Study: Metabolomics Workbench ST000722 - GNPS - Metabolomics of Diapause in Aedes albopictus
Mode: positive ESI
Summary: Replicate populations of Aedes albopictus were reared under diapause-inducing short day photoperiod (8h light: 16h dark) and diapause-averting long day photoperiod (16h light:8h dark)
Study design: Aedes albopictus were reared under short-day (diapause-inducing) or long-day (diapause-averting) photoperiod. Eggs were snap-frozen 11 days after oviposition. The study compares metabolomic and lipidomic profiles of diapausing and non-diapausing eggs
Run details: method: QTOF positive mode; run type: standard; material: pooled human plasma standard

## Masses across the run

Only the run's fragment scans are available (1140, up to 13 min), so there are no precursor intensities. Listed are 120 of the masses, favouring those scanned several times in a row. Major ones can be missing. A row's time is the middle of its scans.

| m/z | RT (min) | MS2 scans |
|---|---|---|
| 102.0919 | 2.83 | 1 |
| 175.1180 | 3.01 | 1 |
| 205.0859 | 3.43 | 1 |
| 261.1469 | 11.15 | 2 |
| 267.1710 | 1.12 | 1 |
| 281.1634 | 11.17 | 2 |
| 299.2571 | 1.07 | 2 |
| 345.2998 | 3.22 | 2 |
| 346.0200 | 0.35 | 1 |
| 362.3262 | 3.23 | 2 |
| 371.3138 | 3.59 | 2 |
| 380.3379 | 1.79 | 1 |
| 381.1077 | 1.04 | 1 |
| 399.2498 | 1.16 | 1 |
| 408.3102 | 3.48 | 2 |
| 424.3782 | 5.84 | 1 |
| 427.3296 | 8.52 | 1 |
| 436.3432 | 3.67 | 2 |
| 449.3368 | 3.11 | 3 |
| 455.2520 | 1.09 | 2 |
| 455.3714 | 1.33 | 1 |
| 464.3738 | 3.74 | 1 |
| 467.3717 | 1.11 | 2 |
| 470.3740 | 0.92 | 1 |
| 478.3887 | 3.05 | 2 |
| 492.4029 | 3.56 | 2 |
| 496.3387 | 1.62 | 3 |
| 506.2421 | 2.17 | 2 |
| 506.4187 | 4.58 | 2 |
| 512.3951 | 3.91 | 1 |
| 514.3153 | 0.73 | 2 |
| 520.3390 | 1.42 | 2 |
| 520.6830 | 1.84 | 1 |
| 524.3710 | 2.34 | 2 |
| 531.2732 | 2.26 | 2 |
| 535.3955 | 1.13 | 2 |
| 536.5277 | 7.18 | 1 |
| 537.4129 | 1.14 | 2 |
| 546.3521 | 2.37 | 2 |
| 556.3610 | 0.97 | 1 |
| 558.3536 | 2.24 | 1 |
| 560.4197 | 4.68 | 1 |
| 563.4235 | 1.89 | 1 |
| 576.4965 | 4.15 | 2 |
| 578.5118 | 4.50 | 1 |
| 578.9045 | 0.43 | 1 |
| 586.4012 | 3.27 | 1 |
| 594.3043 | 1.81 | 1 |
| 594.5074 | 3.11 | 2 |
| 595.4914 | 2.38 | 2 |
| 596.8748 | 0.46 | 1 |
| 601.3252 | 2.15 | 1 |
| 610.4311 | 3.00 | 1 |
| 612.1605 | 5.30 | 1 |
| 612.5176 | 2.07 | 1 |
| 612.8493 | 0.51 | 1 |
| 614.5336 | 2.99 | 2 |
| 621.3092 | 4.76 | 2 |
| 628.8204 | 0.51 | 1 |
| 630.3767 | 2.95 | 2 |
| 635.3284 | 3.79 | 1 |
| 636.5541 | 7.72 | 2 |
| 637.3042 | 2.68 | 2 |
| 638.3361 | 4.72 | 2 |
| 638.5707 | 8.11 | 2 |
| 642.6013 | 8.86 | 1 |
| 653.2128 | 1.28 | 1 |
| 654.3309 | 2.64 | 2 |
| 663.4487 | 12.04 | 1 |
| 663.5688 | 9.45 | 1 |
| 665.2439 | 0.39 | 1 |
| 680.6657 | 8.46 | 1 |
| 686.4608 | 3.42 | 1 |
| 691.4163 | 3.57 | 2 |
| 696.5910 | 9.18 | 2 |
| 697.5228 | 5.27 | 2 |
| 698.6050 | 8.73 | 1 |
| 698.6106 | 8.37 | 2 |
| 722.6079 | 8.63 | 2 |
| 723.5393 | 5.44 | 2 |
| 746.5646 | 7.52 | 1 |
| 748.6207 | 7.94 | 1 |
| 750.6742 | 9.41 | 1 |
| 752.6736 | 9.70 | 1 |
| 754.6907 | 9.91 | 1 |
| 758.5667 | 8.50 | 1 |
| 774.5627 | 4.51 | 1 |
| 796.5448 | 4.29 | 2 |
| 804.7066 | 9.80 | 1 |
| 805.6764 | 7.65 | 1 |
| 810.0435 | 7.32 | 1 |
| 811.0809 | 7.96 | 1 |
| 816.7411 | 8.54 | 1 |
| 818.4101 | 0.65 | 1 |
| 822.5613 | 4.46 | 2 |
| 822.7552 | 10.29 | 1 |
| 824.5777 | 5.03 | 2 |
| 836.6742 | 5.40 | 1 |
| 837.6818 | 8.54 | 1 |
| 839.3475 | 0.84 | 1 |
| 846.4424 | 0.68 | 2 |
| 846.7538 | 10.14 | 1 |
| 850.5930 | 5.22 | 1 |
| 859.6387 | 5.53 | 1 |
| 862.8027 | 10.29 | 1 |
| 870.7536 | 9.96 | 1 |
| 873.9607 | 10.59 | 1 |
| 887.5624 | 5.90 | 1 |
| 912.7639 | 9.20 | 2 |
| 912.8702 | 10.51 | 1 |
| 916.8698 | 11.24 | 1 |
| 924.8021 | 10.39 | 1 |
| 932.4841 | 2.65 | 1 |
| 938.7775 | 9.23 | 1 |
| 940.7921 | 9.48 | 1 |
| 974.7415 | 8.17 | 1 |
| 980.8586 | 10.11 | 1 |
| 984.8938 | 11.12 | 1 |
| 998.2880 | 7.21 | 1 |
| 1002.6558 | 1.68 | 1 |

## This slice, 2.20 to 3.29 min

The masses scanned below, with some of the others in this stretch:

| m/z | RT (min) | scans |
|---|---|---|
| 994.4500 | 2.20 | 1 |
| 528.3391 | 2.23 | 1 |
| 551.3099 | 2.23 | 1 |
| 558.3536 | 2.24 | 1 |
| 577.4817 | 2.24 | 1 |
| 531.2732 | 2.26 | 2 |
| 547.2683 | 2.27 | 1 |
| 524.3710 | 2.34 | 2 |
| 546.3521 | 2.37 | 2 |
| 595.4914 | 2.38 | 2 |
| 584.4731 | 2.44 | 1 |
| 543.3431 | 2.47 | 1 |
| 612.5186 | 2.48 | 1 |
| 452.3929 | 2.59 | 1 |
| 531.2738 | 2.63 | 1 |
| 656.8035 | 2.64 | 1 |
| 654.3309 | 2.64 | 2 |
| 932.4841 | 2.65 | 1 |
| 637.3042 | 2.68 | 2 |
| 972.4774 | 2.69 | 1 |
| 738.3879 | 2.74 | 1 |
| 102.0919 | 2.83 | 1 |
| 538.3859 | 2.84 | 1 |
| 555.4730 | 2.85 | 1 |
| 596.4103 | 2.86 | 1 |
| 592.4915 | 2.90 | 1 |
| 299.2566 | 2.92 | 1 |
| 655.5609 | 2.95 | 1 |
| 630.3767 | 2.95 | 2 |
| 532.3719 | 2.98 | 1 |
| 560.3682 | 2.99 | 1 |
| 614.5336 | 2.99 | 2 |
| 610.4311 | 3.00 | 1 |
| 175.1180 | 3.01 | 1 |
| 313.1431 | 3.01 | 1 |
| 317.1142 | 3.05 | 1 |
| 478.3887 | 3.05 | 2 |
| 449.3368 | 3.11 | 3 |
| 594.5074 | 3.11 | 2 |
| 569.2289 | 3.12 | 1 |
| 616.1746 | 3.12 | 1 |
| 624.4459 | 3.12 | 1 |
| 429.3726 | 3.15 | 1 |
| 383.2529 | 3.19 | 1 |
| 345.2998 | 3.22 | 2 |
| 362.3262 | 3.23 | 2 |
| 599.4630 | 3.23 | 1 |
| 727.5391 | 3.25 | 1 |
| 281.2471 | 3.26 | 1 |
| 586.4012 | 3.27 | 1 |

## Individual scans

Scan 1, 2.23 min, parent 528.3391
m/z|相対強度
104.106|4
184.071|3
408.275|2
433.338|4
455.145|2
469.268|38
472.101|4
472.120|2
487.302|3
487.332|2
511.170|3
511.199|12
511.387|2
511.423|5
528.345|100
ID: Best ion formula, uncertain: C26H52NNaO6P+. Another ion of the same compound would help confirm this.
Peaks: 104.106 C5H14NO+ | 469.268 C23H43NaO6P+ (C3H9N lost) | 528.345 precursor

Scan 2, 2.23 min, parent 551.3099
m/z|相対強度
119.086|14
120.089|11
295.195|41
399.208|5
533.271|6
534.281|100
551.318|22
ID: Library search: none. Formula candidates: C33H41F2N2O3+, score 0.13; C27H43N4O8+, score 0.10. Low-mass fragments fit 119.086 C9H11+.

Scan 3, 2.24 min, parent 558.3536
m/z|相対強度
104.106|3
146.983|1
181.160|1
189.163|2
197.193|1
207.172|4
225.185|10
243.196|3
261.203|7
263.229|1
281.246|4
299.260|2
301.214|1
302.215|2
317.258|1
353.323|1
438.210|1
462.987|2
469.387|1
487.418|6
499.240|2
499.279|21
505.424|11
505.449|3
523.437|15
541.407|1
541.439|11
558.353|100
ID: A weak lead: LPC 19:1, C27H54NO7P, [M+Na]+.

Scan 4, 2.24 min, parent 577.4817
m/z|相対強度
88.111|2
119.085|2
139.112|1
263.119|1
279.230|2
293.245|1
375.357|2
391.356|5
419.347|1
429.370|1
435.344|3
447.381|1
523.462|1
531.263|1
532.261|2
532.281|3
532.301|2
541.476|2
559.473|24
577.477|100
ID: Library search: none. Formula: undetermined. Losses from the precursor: H2O to 559.473. Low-mass fragments fit 119.085 C9H11+, 88.111 C5H14N+.

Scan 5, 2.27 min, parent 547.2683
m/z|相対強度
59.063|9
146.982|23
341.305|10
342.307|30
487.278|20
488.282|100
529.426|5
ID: Best ion formula, uncertain: C25H45N2O7P2+. Another ion of the same compound would help confirm this.

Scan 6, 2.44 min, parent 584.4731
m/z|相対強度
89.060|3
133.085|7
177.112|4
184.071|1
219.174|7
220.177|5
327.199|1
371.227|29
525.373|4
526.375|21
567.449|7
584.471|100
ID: [M+NH4]+ of C30H62O9; a weak lead is CCCCCCCCCCCCCCOCCOCCOCCOCCOCCOCCOCCOCCO or something close to it. Likely class: Organooxygen compounds.
Ranked candidates for C30H62O9 [M+NH4]+: CCCCCCCCCCCCCCOCCOCCOCCOCCOCCOCCOCCOCCO (0.39) | CCCCCCCCCCCCC(C)OCCOCCOCCOCCOCCOCCOCCOCCO (in silico) (0.05) | none of these (0.56)
Peaks: 89.060 C4H9O2+ | 133.085 C6H13O3+ | 177.112 C8H17O4+ | 219.174 C15H23O+ | 371.227 C16H35O9+ | 567.449 C30H63O9+ (NH3 lost) | 584.471 precursor

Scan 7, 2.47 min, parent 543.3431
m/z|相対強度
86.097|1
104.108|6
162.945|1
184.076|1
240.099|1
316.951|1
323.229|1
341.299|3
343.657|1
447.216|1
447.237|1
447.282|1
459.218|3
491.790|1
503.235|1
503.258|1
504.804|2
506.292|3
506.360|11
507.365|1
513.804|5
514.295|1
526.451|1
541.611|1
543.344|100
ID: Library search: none. Formula: undetermined. Low-mass fragments fit 104.108 C5H14NO+, 86.097 C5H12N+. Often a marker: 104.108 (choline); isomers are possible.

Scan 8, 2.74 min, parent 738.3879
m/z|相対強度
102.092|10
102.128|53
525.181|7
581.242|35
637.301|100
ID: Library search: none. Formula: undetermined. Low-mass fragments fit 102.128 C6H16N+, 102.092 C5H12NO+.

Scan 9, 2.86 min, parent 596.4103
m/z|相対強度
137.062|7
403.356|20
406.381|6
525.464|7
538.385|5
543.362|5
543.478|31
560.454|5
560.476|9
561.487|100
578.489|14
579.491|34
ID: Best ion formula, uncertain: C33H58NO8+. A better scan would help confirm this. Some main peaks are unassigned, so the spectrum may be mixed.

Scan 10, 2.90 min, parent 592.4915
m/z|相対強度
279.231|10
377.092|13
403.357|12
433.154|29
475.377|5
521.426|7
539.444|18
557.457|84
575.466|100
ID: C36H66NO5+; most likely C36H62O5 as [M+NH4]+. No structure assigned.
Peaks: 279.231 C18H31O2+ | 403.357 C27H47O2+ | 475.377 C30H51O4+ | 539.444 C36H59O3+ (2 H2O + NH3 lost) | 557.457 C36H61O4+ (H2O + NH3 lost) | 575.466 C36H63O5+ (NH3 lost)

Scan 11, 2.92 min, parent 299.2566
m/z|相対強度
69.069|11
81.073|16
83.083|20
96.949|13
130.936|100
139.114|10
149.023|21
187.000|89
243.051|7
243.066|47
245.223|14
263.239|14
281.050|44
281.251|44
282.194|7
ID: Ion formula C18H35O3+; adduct and structure open. A better scan would help confirm this. Some main peaks are unassigned, so the spectrum may be mixed.

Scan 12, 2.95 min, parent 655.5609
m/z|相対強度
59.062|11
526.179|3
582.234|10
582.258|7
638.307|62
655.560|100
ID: Ion formula C38H75N2O6+; adduct and structure open. Another ion of the same compound would help confirm this.

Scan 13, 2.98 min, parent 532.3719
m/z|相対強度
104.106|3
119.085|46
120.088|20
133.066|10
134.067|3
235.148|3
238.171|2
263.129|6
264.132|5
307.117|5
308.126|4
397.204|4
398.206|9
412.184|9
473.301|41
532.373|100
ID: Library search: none. Formula: undetermined. Losses from the precursor: C3H9N to 473.301. Low-mass fragments fit 119.085 C9H11+, 104.106 C5H14NO+.

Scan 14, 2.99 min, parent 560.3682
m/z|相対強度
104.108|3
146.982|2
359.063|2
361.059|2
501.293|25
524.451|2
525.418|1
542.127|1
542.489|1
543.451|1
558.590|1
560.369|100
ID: A weak lead: LPC 19:0, C27H56NO7P, [M+Na]+. Another ion of the same compound would help confirm this.
Peaks: 146.982 C2H5NaO4P+ | 501.293 C24H47NaO7P+ (C3H9N lost) | 560.369 precursor

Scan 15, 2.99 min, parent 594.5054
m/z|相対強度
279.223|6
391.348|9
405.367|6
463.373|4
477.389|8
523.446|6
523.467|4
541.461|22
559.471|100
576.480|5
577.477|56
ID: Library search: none. Formula candidates: C34H69NNaO5+, score 0.11. Losses from the precursor: NH3 to 577.477, H2O + NH3 to 559.471.

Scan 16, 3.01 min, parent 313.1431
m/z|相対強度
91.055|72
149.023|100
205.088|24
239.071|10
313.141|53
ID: Likely Benzyl butyl phthalate, CCCCOC(=O)c1ccccc1C(=O)OCc1ccccc1 or a close isomer (C19H20O4, [M+H]+). Likely class: Benzene and substituted derivatives.
Ranked candidates for C19H20O4 [M+H]+: Benzyl butyl phthalate, CCCCOC(=O)c1ccccc1C(=O)OCc1ccccc1 (0.45) | none of these (0.55)
Peaks: 91.055 C7H7+ | 149.023 C8H5O3+ | 239.071 C15H11O3+ (C4H10O lost) | 313.141 precursor

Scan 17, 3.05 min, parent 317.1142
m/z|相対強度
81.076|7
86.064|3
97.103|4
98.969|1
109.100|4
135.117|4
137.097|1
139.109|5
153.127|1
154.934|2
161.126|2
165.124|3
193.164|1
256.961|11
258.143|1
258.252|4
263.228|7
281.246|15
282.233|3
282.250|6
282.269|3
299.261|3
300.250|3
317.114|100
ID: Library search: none. Formula: undetermined. Low-mass fragments fit 137.097 C9H13O+, 135.117 C10H15+.

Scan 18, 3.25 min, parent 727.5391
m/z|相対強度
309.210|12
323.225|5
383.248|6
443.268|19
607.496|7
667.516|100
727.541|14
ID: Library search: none. Formula candidates: C40H76N2O7P+, score 0.17. Losses from the precursor: C2H4O2 to 667.516.

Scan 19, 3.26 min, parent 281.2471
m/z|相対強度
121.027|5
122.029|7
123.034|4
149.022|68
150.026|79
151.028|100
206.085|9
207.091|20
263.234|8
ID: Best ion formula, uncertain: C18H33O2+. This spectrum alone may not be enough to confirm it. Some main peaks are unassigned, so the spectrum may be mixed.

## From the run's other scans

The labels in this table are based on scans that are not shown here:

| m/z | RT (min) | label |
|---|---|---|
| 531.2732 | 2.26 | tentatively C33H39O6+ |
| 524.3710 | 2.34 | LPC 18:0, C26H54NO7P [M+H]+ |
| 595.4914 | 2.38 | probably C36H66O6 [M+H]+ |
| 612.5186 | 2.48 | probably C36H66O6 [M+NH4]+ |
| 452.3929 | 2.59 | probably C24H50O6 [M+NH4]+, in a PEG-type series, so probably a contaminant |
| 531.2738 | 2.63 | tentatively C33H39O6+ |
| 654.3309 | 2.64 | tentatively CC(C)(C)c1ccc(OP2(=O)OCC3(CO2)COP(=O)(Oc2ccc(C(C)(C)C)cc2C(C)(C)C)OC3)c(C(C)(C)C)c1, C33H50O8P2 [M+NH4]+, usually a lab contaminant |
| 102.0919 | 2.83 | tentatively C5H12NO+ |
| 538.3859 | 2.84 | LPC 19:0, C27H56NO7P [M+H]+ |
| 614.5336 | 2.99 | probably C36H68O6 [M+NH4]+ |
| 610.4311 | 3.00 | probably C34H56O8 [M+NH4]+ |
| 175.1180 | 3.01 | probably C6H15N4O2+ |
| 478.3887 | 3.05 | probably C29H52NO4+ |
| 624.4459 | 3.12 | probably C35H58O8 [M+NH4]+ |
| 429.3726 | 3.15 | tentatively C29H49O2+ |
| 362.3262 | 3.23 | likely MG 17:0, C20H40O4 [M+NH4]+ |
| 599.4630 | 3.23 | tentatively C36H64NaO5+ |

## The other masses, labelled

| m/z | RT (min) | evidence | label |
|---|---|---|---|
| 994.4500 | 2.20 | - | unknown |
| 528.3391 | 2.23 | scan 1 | tentatively C26H52NNaO6P+ |
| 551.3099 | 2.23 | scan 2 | unknown |
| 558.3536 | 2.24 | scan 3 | tentatively LPC 19:1, C27H54NO7P [M+Na]+ |
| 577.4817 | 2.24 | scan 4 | unknown |
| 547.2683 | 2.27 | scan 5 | tentatively C25H45N2O7P2+ |
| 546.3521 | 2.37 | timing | probably [M+Na]+ of the molecule that gives 524.3710 (LPC 18:0) |
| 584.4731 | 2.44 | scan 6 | tentatively CCCCCCCCCCCCCCOCCOCCOCCOCCOCCOCCOCCOCCO or an isomer, C30H62O9 [M+NH4]+, usually a lab contaminant |
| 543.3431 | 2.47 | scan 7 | unknown |
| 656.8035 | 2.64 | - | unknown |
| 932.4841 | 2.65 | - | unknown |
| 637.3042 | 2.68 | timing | probably [M+H]+ of the molecule that gives 654.3309 (C33H50O8P2), usually a lab contaminant |
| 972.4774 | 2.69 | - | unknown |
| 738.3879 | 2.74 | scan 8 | unknown |
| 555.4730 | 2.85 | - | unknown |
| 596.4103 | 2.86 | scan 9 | tentatively C33H58NO8+ (the spectrum may be mixed) |
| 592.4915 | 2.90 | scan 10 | probably C36H62O5 [M+NH4]+ |
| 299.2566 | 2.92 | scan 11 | probably C18H35O3+ (the spectrum may be mixed) |
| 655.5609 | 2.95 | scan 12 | probably C38H75N2O6+ |
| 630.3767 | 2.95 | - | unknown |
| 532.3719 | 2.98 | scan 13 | unknown |
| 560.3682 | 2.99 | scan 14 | tentatively LPC 19:0, C27H56NO7P [M+Na]+, often an added standard |
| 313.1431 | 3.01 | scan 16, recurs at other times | likely Benzyl butyl phthalate or an isomer, C19H20O4 [M+H]+, usually a lab contaminant (perhaps background, or a peak's tail) |
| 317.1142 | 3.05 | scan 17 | unknown |
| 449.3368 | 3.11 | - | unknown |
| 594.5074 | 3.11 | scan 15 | unknown |
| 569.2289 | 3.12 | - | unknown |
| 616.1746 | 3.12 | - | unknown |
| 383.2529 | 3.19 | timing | probably [M+K]+ of the molecule that gives 362.3262 (likely MG 17:0) |
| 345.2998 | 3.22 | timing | probably [M+H]+ of the molecule that gives 362.3262 (likely MG 17:0) |
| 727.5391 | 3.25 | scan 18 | unknown |
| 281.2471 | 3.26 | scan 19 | tentatively C18H33O2+ (the spectrum may be mixed) |
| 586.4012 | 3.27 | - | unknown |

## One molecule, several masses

- At 2.34 min, 2 masses probably come from one molecule, LPC 18:0 (C26H54NO7P): 524.3710 [M+H]+ and 546.3521 [M+Na]+.
- At 2.64 min, 2 masses probably come from one molecule, tentatively CC(C)(C)c1ccc(OP2(=O)OCC3(CO2)COP(=O)(Oc2ccc(C(C)(C)C)cc2C(C)(C)C)OC3)c(C(C)(C)C)c1 (C33H50O8P2), usually a lab contaminant: 654.3309 [M+NH4]+ and 637.3042 [M+H]+.
- At 3.23 min, 3 masses probably come from one molecule, likely MG 17:0 (C20H40O4): 362.3262 [M+NH4]+, 345.2998 [M+H]+ and 383.2529 [M+K]+.